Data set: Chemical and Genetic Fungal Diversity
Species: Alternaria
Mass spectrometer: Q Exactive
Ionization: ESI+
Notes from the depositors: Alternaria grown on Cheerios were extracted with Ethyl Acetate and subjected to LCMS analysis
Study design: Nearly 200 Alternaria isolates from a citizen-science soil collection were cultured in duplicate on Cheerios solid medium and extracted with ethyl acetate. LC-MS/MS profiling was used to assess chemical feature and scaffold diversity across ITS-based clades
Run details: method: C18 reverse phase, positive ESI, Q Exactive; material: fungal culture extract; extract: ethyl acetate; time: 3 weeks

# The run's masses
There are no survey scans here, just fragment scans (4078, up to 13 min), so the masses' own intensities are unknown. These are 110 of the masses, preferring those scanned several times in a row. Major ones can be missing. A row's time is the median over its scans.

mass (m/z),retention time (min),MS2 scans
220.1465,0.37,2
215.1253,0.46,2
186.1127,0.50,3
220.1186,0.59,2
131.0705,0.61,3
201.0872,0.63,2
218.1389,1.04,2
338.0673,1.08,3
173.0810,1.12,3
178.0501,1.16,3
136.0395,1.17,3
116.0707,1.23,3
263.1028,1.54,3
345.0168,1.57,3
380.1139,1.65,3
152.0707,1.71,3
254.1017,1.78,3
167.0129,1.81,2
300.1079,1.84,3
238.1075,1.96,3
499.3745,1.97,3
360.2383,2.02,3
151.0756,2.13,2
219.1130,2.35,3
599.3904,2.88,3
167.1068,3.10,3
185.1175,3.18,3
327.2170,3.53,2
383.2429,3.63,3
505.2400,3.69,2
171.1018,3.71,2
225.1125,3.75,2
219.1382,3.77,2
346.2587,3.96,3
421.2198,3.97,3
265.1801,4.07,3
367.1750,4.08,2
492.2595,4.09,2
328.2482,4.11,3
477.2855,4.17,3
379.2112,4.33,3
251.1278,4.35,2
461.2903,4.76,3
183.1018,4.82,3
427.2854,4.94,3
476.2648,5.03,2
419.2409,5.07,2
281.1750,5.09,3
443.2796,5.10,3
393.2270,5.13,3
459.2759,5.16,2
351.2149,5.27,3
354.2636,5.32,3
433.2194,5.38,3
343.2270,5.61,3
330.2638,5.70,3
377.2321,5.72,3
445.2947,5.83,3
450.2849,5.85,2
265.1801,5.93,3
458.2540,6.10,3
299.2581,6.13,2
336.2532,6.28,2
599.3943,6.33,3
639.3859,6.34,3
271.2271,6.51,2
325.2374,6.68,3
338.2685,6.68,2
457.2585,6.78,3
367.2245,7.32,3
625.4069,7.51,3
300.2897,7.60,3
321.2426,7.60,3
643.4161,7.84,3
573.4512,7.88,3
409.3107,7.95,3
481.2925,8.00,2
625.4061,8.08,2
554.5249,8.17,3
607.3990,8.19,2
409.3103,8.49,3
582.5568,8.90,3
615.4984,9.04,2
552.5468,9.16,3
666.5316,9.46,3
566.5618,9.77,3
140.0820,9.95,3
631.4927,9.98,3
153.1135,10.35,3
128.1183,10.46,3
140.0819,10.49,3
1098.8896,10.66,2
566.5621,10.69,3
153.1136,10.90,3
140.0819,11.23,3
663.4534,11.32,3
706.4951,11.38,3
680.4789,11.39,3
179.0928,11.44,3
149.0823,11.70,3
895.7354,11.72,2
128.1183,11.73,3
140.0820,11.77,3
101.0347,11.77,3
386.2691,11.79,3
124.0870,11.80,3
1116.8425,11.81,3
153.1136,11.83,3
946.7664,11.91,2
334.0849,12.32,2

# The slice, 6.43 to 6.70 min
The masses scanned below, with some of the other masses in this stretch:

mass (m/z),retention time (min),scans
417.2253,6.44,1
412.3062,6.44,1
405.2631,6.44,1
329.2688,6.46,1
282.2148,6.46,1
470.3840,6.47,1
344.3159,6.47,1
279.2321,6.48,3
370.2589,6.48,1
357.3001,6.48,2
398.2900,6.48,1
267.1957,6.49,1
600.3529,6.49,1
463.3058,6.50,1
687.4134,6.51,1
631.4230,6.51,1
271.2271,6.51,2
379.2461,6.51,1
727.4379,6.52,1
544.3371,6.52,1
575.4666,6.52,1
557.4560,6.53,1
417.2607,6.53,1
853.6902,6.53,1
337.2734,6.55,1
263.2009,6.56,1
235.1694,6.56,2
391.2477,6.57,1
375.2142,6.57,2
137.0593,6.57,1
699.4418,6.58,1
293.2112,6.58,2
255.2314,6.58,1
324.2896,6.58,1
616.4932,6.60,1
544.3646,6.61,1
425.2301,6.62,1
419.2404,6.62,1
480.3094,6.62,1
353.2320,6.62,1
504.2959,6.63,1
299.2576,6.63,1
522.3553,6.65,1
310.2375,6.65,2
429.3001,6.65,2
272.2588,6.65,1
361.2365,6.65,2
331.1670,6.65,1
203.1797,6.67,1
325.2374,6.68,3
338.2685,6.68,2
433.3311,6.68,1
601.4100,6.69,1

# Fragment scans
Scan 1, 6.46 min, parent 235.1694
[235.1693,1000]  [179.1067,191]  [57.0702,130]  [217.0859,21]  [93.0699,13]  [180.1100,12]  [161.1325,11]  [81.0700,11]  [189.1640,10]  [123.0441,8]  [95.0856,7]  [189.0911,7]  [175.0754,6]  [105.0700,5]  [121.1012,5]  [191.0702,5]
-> Likely 3,5-Ditert-butyl-4-hydroxybenzaldehyde, CC(C)(C)c1cc(C=O)cc(C(C)(C)C)c1O (C15H22O2, [M+H]+).
Fragment ions: 235.1693: C15H23O2+ (precursor); 189.1640: C14H21+ (CH2O2 lost); 179.1067: C11H15O2+ (piece *c1cc(C=O)cc(C(C)(C)C)c1O); 161.1325: C12H17+ (C3H6O2 lost); 123.0441: C7H7O2+; 93.0699: C7H9+; 81.0700: C6H9+; 57.0702: C4H9+ (piece *C(C)(C)C)
Possible structures for C15H22O2 [M+H]+ (probability): 3,5-Ditert-butyl-4-hydroxybenzaldehyde, CC(C)(C)c1cc(C=O)cc(C(C)(C)C)c1O, p=86%; 3,5-Di-tert-butylsalicylaldehyde, CC(C)(C)c1cc(C=O)c(O)c(C(C)(C)C)c1, p=6%; other, p=8%

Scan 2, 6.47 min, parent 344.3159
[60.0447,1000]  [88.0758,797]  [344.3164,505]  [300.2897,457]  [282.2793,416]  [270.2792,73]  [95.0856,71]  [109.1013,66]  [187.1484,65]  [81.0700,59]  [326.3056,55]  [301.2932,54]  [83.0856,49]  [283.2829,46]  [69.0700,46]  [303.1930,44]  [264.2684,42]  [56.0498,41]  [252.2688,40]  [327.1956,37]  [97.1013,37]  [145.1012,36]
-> Composition C20H42NO3+; not identified further.
Fragment ions: 344.3164: C20H42NO3+ (precursor); 326.3056: C20H40NO2+ (H2O lost); 300.2897: C18H38NO2+ (C2H4O lost); 282.2793: C18H36NO+ (C2H6O2 lost); 270.2792: C17H36NO+ (C3H6O2 lost); 264.2684: C18H34N+; 252.2688: C17H34N+ (C3H8O3 lost); 187.1484: C14H19+; 109.1013: C8H13+; 95.0856: C7H11+; 88.0758: C4H10NO+; 83.0856: C6H11+; 81.0700: C6H9+; 69.0700: C5H9+; 60.0447: C2H6NO+; 56.0498: C3H6N+
Possible structures for C20H41NO3 [M+H]+ (probability): 4-(hydroxymethyl)-2-methyl-6-tetradecyl-1,3-oxazinan-5-ol, CCCCCCCCCCCCCCC1OC(C)NC(CO)C1O, p=39%; other, p=61%

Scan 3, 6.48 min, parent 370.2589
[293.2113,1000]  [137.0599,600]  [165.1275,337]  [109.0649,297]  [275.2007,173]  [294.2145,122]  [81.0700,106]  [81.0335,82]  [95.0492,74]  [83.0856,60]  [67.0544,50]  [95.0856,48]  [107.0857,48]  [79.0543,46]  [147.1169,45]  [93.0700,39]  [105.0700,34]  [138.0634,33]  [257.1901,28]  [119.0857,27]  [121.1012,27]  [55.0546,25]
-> C20H36NO5+; most likely C20H32O5 as [M+NH4]+. No structure assigned.
Fragment ions: 293.2113: C18H29O3+ (C2H7NO2 lost); 275.2007: C18H27O2+; 165.1275: C11H17O+; 147.1169: C11H15+; 137.0599: C8H9O2+; 109.0649: C7H9O+; 107.0857: C8H11+; 95.0856: C7H11+; 95.0492: C6H7O+; 83.0856: C6H11+; 81.0700: C6H9+; 81.0335: C5H5O+; 79.0543: C6H7+; 67.0544: C5H7+

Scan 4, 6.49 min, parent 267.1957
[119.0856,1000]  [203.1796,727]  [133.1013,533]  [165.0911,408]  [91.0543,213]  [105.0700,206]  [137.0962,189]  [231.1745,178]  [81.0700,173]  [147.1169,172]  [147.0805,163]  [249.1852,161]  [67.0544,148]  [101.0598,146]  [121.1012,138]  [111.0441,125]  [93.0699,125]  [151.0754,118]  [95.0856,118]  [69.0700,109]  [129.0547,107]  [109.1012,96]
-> Composition C16H27O3+; not identified further.
Fragment ions: 249.1852: C16H25O2+ (H2O lost); 231.1745: C16H23O+ (2 H2O lost); 203.1796: C15H23+ (CH2O2 + H2O lost); 165.0911: C10H13O2+; 151.0754: C9H11O2+; 147.1169: C11H15+; 137.0962: C9H13O+; 129.0547: C6H9O3+; 119.0856: C9H11+; 111.0441: C6H7O2+; 109.1012: C8H13+; 105.0700: C8H9+; 101.0598: C5H9O2+; 95.0856: C7H11+; 93.0699: C7H9+; 91.0543: C7H7+; 81.0700: C6H9+; 69.0700: C5H9+; 67.0544: C5H7+

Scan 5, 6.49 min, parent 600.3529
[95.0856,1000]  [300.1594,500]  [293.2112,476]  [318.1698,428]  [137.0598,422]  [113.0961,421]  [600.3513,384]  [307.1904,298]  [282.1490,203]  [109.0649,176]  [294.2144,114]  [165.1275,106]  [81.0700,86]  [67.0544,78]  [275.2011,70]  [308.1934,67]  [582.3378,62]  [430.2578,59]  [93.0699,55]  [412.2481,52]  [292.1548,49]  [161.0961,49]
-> Candidate ion formulas, none certain: C34H50NO8+ 0.80. Assuming C34H50NO8+: fragment formulas: 430.2578 C25H36NO5+, 412.2481 C25H34NO4+, 318.1698 C18H24NO4+, 307.1904 C18H27O4+, 300.1594 C18H22NO3+, 293.2112 C18H29O3+, 292.1548 C16H22NO4+, 282.1490 C18H20NO2+, 275.2011 C18H27O2+, 165.1275 C11H17O+, 161.0961 C11H13O+, 137.0598 C8H9O2+, 113.0961 C7H13O+, 109.0649 C7H9O+, 95.0856 C7H11+, 93.0699 C7H9+, 81.0700 C6H9+, 67.0544 C5H7+. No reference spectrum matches.

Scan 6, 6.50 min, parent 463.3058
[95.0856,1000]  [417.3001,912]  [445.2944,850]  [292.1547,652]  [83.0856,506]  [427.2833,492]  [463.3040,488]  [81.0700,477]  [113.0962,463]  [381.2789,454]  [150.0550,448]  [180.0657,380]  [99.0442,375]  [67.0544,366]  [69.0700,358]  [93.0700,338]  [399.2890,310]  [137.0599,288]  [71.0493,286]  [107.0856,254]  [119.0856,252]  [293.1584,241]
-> Composition C27H43O6+; not identified further.
Fragment ions: 463.3040: C27H43O6+ (precursor); 445.2944: C27H41O5+ (H2O lost); 427.2833: C27H39O4+ (2 H2O lost); 417.3001: C26H41O4+ (CH2O2 lost); 399.2890: C26H39O3+ (CH2O2 + H2O lost); 381.2789: C26H37O2+; 137.0599: C8H9O2+; 119.0856: C9H11+; 113.0962: C7H13O+; 107.0856: C8H11+; 99.0442: C5H7O2+; 95.0856: C7H11+; 93.0700: C7H9+; 83.0856: C6H11+; 81.0700: C6H9+; 71.0493: C4H7O+; 69.0700: C5H9+; 67.0544: C5H7+

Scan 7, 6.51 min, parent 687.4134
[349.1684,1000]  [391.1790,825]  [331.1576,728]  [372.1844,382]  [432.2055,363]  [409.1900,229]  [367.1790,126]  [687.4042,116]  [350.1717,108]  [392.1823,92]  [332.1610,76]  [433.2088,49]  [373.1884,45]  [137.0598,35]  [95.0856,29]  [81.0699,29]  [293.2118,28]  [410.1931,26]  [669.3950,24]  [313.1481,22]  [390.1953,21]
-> Candidate ion formulas, none certain: C38H60N2O7P+ 0.09. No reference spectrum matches.

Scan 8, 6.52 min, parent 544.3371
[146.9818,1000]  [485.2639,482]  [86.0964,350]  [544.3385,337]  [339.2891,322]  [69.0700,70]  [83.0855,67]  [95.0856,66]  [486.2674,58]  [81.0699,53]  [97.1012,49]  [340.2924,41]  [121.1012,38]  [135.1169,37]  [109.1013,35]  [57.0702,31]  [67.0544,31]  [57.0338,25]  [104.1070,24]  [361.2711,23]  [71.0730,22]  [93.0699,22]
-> [M+Na]+ of LPC 18:1, C26H52NO7P.
Fragment ions: 544.3385: C26H52NNaO7P+ (precursor); 485.2639: C23H43NaO7P+ (C3H9N lost); 339.2891: C21H39O3+; 146.9818: C2H5NaO4P+; 97.1012: C7H13+; 95.0856: C7H11+; 86.0964: C5H12N+; 83.0855: C6H11+; 81.0699: C6H9+; 69.0700: C5H9+

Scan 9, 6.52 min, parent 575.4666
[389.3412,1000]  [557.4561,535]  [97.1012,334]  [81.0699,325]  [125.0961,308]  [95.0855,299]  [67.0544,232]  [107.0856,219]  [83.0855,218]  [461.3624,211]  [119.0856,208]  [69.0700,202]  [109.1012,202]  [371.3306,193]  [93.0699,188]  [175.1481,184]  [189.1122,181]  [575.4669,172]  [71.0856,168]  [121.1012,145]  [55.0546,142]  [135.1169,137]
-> Ion formula probably C36H63O5+. Another ion of the same compound would help confirm this.
Fragment ions: 575.4669: C36H63O5+ (precursor); 557.4561: C36H61O4+ (H2O lost); 461.3624: C29H49O4+; 389.3412: C26H45O2+; 371.3306: C26H43O+; 189.1122: C9H17O4+; 175.1481: C13H19+; 135.1169: C10H15+; 125.0961: C8H13O+; 119.0856: C9H11+; 109.1012: C8H13+; 107.0856: C8H11+; 97.1012: C7H13+; 95.0855: C7H11+; 93.0699: C7H9+; 83.0855: C6H11+; 81.0699: C6H9+; 71.0856: C5H11+; 69.0700: C5H9+; 67.0544: C5H7+; 55.0546: C4H7+

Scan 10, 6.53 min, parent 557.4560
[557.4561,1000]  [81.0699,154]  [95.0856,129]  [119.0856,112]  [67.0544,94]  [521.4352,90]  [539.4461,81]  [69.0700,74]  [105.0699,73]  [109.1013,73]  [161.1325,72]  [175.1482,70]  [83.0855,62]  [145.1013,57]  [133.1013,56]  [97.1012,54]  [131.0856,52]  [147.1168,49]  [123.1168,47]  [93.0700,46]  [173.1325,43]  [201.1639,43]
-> Composition C36H61O4+; not identified further.
Fragment ions: 557.4561: C36H61O4+ (precursor); 539.4461: C36H59O3+ (H2O lost); 521.4352: C36H57O2+ (2 H2O lost); 201.1639: C15H21+; 175.1482: C13H19+; 173.1325: C13H17+; 161.1325: C12H17+; 147.1168: C11H15+; 145.1013: C11H13+; 131.0856: C10H11+; 123.1168: C9H15+; 119.0856: C9H11+; 109.1013: C8H13+; 105.0699: C8H9+; 97.1012: C7H13+; 95.0856: C7H11+; 93.0700: C7H9+; 83.0855: C6H11+; 81.0699: C6H9+; 69.0700: C5H9+; 67.0544: C5H7+

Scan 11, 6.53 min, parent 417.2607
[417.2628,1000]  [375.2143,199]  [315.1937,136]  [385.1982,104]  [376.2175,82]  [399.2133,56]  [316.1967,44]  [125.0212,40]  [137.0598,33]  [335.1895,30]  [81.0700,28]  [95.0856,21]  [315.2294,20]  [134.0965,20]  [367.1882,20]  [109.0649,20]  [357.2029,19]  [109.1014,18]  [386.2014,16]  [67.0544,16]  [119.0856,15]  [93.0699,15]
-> Ion formula probably C23H38NaO5+.
Fragment ions: 417.2628: C23H38NaO5+ (precursor); 375.2143: C20H32NaO5+ (C3H6 lost); 357.2029: C20H30NaO4+ (C3H8O lost); 315.2294: C19H32NaO2+; 315.1937: C18H28NaO3+; 137.0598: C8H9O2+; 125.0212: C4H6NaO3+; 119.0856: C9H11+; 109.1014: C8H13+; 109.0649: C7H9O+; 95.0856: C7H11+; 93.0699: C7H9+; 81.0700: C6H9+; 67.0544: C5H7+
Possible structures for C23H38O5 [M+Na]+ (probability): 8-iso Prostaglandin E2 isopropyl ester, CCCCCC(O)C=CC1C(O)CC(=O)C1CC=CCCCC(=O)OC(C)C, p=21%; other, p=79%

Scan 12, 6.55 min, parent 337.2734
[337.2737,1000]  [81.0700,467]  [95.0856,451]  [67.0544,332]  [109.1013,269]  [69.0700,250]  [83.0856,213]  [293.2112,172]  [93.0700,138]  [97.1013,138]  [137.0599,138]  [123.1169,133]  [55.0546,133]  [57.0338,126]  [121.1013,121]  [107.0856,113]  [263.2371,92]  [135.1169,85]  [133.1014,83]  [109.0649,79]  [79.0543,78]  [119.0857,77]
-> Composition C21H37O3+; not identified further.
Fragment ions: 337.2737: C21H37O3+ (precursor); 293.2112: C18H29O3+ (C3H8 lost); 263.2371: C18H31O+ (C3H6O2 lost); 137.0599: C8H9O2+; 135.1169: C10H15+; 123.1169: C9H15+; 119.0857: C9H11+; 109.1013: C8H13+; 109.0649: C7H9O+; 107.0856: C8H11+; 97.1013: C7H13+; 95.0856: C7H11+; 93.0700: C7H9+; 83.0856: C6H11+; 81.0700: C6H9+; 79.0543: C6H7+; 69.0700: C5H9+; 67.0544: C5H7+; 57.0338: C3H5O+; 55.0546: C4H7+

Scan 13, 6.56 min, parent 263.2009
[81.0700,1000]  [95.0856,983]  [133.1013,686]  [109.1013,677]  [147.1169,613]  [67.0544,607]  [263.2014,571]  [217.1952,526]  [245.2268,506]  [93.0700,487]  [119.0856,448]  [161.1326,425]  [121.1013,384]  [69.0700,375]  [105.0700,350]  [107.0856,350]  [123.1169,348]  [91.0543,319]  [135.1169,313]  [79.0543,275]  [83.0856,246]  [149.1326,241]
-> Composition C17H27O2+; not identified further.
Fragment ions: 263.2014: C17H27O2+ (precursor); 217.1952: C16H25+ (CH2O2 lost); 161.1326: C12H17+; 149.1326: C11H17+; 147.1169: C11H15+; 135.1169: C10H15+; 123.1169: C9H15+; 119.0856: C9H11+; 109.1013: C8H13+; 107.0856: C8H11+; 105.0700: C8H9+; 95.0856: C7H11+; 93.0700: C7H9+; 91.0543: C7H7+; 83.0856: C6H11+; 81.0700: C6H9+; 79.0543: C6H7+; 69.0700: C5H9+; 67.0544: C5H7+

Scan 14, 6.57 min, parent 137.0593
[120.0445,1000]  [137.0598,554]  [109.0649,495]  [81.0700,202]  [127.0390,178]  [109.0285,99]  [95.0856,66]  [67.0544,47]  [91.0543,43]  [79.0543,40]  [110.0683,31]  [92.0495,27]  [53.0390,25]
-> Composition C8H9O2+; not identified further.

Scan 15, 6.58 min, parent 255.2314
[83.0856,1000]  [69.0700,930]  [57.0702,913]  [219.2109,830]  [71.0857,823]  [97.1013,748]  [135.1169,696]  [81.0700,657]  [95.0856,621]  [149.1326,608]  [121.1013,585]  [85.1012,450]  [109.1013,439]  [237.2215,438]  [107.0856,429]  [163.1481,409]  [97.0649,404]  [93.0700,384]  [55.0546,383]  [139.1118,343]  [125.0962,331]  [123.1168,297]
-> Composition C16H31O2+; not identified further. Likely class: Fatty Acyls.
Fragment ions: 237.2215: C16H29O+ (H2O lost); 219.2109: C16H27+ (2 H2O lost); 139.1118: C9H15O+; 135.1169: C10H15+; 125.0962: C8H13O+; 123.1168: C9H15+; 109.1013: C8H13+; 107.0856: C8H11+; 97.1013: C7H13+; 97.0649: C6H9O+; 95.0856: C7H11+; 93.0700: C7H9+; 85.1012: C6H13+; 83.0856: C6H11+; 81.0700: C6H9+; 71.0857: C5H11+; 69.0700: C5H9+; 57.0702: C4H9+; 55.0546: C4H7+

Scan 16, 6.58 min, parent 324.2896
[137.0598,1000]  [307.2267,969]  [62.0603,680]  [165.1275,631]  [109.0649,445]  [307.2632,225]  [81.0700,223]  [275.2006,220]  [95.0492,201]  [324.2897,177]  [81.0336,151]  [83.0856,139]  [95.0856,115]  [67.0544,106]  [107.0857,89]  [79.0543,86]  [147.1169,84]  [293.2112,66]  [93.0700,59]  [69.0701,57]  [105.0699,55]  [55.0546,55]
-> NAE 18:2, C20H37NO2, [M+H]+; N-acylethanolamine by its class-specific fragments.
Fragment ions: 324.2897: C20H38NO2+ (precursor); 307.2632: C20H35O2+ (NH3 lost); 165.1275: C11H17O+; 147.1169: C11H15+; 137.0598: C8H9O2+; 109.0649: C7H9O+; 107.0857: C8H11+; 105.0699: C8H9+; 95.0856: C7H11+; 95.0492: C6H7O+; 93.0700: C7H9+; 83.0856: C6H11+; 81.0700: C6H9+; 81.0336: C5H5O+; 79.0543: C6H7+; 69.0701: C5H9+; 67.0544: C5H7+; 62.0603: C2H8NO+; 55.0546: C4H7+

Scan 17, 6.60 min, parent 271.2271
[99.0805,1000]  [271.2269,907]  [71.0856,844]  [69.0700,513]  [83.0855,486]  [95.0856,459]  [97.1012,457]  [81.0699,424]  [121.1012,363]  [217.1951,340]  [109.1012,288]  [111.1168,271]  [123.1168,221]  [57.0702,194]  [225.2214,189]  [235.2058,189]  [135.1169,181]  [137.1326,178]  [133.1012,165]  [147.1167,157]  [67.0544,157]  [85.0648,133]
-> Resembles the [M+H]+ spectrum of FA 18:2;O (m/z 297.2424); the precursor differs by -C2H2. Formula C16H30O3, [M+H]+. Most simply C2H2 fewer, position undetermined. The formula is firmer than the structure.
Fragment ions: 271.2269: C16H31O3+ (precursor); 235.2058: C16H27O+ (2 H2O lost); 217.1951: C16H25+ (3 H2O lost); 147.1167: C11H15+; 137.1326: C10H17+; 135.1169: C10H15+; 123.1168: C9H15+; 111.1168: C8H15+; 109.1012: C8H13+; 99.0805: C6H11O+; 97.1012: C7H13+; 95.0856: C7H11+; 85.0648: C5H9O+; 83.0855: C6H11+; 81.0699: C6H9+; 71.0856: C5H11+; 69.0700: C5H9+; 67.0544: C5H7+; 57.0702: C4H9+

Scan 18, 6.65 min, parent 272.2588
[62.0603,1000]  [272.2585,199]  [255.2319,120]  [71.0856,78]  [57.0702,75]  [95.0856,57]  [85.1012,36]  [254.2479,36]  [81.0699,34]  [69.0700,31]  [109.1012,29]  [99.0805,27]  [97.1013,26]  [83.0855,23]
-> Lipid: NAE 14:0 (C16H33NO2, [M+H]+). Branching and the place of the chain on the backbone are not determined.
Fragment ions: 272.2585: C16H34NO2+ (precursor); 255.2319: C16H31O2+ (NH3 lost); 95.0856: C7H11+; 71.0856: C5H11+; 62.0603: C2H8NO+; 57.0702: C4H9+

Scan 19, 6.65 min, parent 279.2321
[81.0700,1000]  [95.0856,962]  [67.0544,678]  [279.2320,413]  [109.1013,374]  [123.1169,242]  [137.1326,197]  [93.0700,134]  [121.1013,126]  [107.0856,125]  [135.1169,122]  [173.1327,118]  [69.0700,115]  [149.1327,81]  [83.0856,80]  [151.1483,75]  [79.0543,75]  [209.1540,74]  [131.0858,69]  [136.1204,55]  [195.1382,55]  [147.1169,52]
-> Composition C18H31O2+; not identified further. Likely class: Fatty Acyls.
Fragment ions: 279.2320: C18H31O2+ (precursor); 209.1540: C13H21O2+ (C5H10 lost); 195.1382: C12H19O2+ (C6H12 lost); 151.1483: C11H19+; 149.1327: C11H17+; 147.1169: C11H15+; 137.1326: C10H17+; 135.1169: C10H15+; 131.0858: C10H11+; 123.1169: C9H15+; 109.1013: C8H13+; 107.0856: C8H11+; 95.0856: C7H11+; 93.0700: C7H9+; 83.0856: C6H11+; 81.0700: C6H9+; 79.0543: C6H7+; 69.0700: C5H9+; 67.0544: C5H7+

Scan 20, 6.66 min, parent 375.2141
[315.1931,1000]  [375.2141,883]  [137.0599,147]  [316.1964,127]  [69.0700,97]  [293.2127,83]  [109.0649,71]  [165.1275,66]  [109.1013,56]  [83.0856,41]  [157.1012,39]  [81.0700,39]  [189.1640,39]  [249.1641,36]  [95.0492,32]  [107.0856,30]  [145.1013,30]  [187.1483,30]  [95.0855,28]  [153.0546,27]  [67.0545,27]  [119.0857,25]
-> C20H32NaO5+; most likely C20H32O5 as [M+Na]+. No structure assigned.
Fragment ions: 375.2141: C20H32NaO5+ (precursor); 315.1931: C18H28NaO3+ (C2H4O2 lost); 165.1275: C11H17O+; 137.0599: C8H9O2+; 109.1013: C8H13+; 109.0649: C7H9O+; 83.0856: C6H11+; 69.0700: C5H9+
Possible structures for C20H32O5 [M+Na]+ (probability): CC(=O)OC1C(O)C2C(C)(C)CCCC2(C)C2C(=O)CC(C)OC12C, p=10%; 4-O-acetyl hygrophorone C12, CCCCCCCCCCCCC(=O)C1(O)C(=O)C=CC1OC(C)=O, p=5%; other, p=85%

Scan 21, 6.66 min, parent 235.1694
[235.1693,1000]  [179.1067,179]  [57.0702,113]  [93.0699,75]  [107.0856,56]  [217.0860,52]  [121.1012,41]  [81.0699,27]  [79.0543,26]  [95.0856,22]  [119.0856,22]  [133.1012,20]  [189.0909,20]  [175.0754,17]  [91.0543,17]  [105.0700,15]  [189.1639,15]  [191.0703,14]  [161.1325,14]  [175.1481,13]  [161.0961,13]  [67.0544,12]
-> Composition C15H23O2+; not identified further.
Fragment ions: 235.1693: C15H23O2+ (precursor); 189.1639: C14H21+ (CH2O2 lost); 179.1067: C11H15O2+ (C4H8 lost); 175.1481: C13H19+ (C2H4O2 lost); 161.1325: C12H17+ (C3H6O2 lost); 161.0961: C11H13O+ (C4H10O lost); 119.0856: C9H11+; 107.0856: C8H11+; 105.0700: C8H9+; 95.0856: C7H11+; 93.0699: C7H9+; 91.0543: C7H7+; 81.0699: C6H9+; 79.0543: C6H7+; 67.0544: C5H7+; 57.0702: C4H9+

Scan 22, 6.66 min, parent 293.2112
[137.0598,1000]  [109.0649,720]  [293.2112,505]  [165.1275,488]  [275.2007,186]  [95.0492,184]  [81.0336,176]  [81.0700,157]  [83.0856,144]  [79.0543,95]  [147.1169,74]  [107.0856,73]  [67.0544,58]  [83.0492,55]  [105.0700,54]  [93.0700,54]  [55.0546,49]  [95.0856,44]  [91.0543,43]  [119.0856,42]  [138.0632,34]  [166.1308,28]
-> Composition C18H29O3+; not identified further.
Fragment ions: 293.2112: C18H29O3+ (precursor); 275.2007: C18H27O2+ (H2O lost); 165.1275: C11H17O+; 147.1169: C11H15+; 137.0598: C8H9O2+; 119.0856: C9H11+; 109.0649: C7H9O+; 107.0856: C8H11+; 105.0700: C8H9+; 95.0856: C7H11+; 95.0492: C6H7O+; 93.0700: C7H9+; 91.0543: C7H7+; 83.0856: C6H11+; 83.0492: C5H7O+; 81.0700: C6H9+; 81.0336: C5H5O+; 79.0543: C6H7+; 67.0544: C5H7+; 55.0546: C4H7+

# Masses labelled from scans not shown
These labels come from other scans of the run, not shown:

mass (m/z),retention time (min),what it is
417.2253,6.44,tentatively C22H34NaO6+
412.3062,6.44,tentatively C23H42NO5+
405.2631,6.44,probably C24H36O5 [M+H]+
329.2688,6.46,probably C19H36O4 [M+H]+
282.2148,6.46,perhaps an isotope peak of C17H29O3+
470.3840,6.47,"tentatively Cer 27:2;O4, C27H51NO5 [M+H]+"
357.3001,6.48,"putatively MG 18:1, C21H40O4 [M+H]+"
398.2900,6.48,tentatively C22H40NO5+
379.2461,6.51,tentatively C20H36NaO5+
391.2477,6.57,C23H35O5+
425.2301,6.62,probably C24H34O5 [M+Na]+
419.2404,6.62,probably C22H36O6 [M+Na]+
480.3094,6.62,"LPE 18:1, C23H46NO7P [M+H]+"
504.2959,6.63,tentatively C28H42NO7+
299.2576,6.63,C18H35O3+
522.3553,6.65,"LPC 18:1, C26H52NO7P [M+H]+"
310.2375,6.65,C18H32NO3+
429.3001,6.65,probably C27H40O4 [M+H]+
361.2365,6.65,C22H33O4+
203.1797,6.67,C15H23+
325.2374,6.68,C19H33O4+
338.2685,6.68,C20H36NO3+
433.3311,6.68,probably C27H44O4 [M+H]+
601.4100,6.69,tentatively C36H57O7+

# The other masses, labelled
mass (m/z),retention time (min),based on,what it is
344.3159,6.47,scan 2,C20H42NO3+
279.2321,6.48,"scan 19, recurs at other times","C18H31O2+ (perhaps background, or a peak's tail)"
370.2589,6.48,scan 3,probably C20H32O5 [M+NH4]+
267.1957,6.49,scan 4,C16H27O3+
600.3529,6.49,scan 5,unknown
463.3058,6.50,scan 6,C27H43O6+
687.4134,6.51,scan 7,unknown
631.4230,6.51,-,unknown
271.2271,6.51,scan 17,probably C16H30O3 [M+H]+
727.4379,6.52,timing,probably [2M+Na]+ of the molecule that gives 370.2589 (C20H32O5)
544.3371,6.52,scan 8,"LPC 18:1, C26H52NO7P [M+Na]+"
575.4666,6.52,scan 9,tentatively C36H63O5+
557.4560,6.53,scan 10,C36H61O4+
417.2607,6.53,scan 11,tentatively C23H38NaO5+
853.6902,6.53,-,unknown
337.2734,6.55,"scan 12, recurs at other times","C21H37O3+ (perhaps background, or a peak's tail)"
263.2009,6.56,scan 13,C17H27O2+
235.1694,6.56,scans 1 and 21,"likely 3,5-Ditert-butyl-4-hydroxybenzaldehyde, C15H22O2 [M+H]+, usually a lab contaminant"
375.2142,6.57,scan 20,probably C20H32O5 [M+Na]+
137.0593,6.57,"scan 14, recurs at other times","probably C8H9O2+ (perhaps background, or a peak's tail)"
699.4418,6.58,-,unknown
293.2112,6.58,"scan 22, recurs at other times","C18H29O3+ (perhaps background, or a peak's tail)"
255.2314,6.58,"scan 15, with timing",probably [M+H-NH3]+ of the molecule that gives 272.2588 (NAE 14:0)
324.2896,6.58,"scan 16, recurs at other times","NAE 18:2, C20H37NO2 [M+H]+ (perhaps background, or a peak's tail)"
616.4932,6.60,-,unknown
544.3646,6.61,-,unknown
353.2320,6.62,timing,probably [M+H]+ of the molecule that gives 375.2142 (C20H32O5)
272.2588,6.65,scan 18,"NAE 14:0, C16H33NO2 [M+H]+"
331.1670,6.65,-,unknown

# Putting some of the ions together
- At 6.48 min, 2 masses probably come from one molecule, C20H32O5: 370.2589 [M+NH4]+ and 727.4379 [2M+Na]+.
- At 6.57 min, 2 masses probably come from one molecule, C20H32O5: 375.2142 [M+Na]+ and 353.2320 [M+H]+.
- At 6.65 min, 2 masses probably come from one molecule, NAE 14:0 (C16H33NO2): 272.2588 [M+H]+ and 255.2314 [M+H-NH3]+.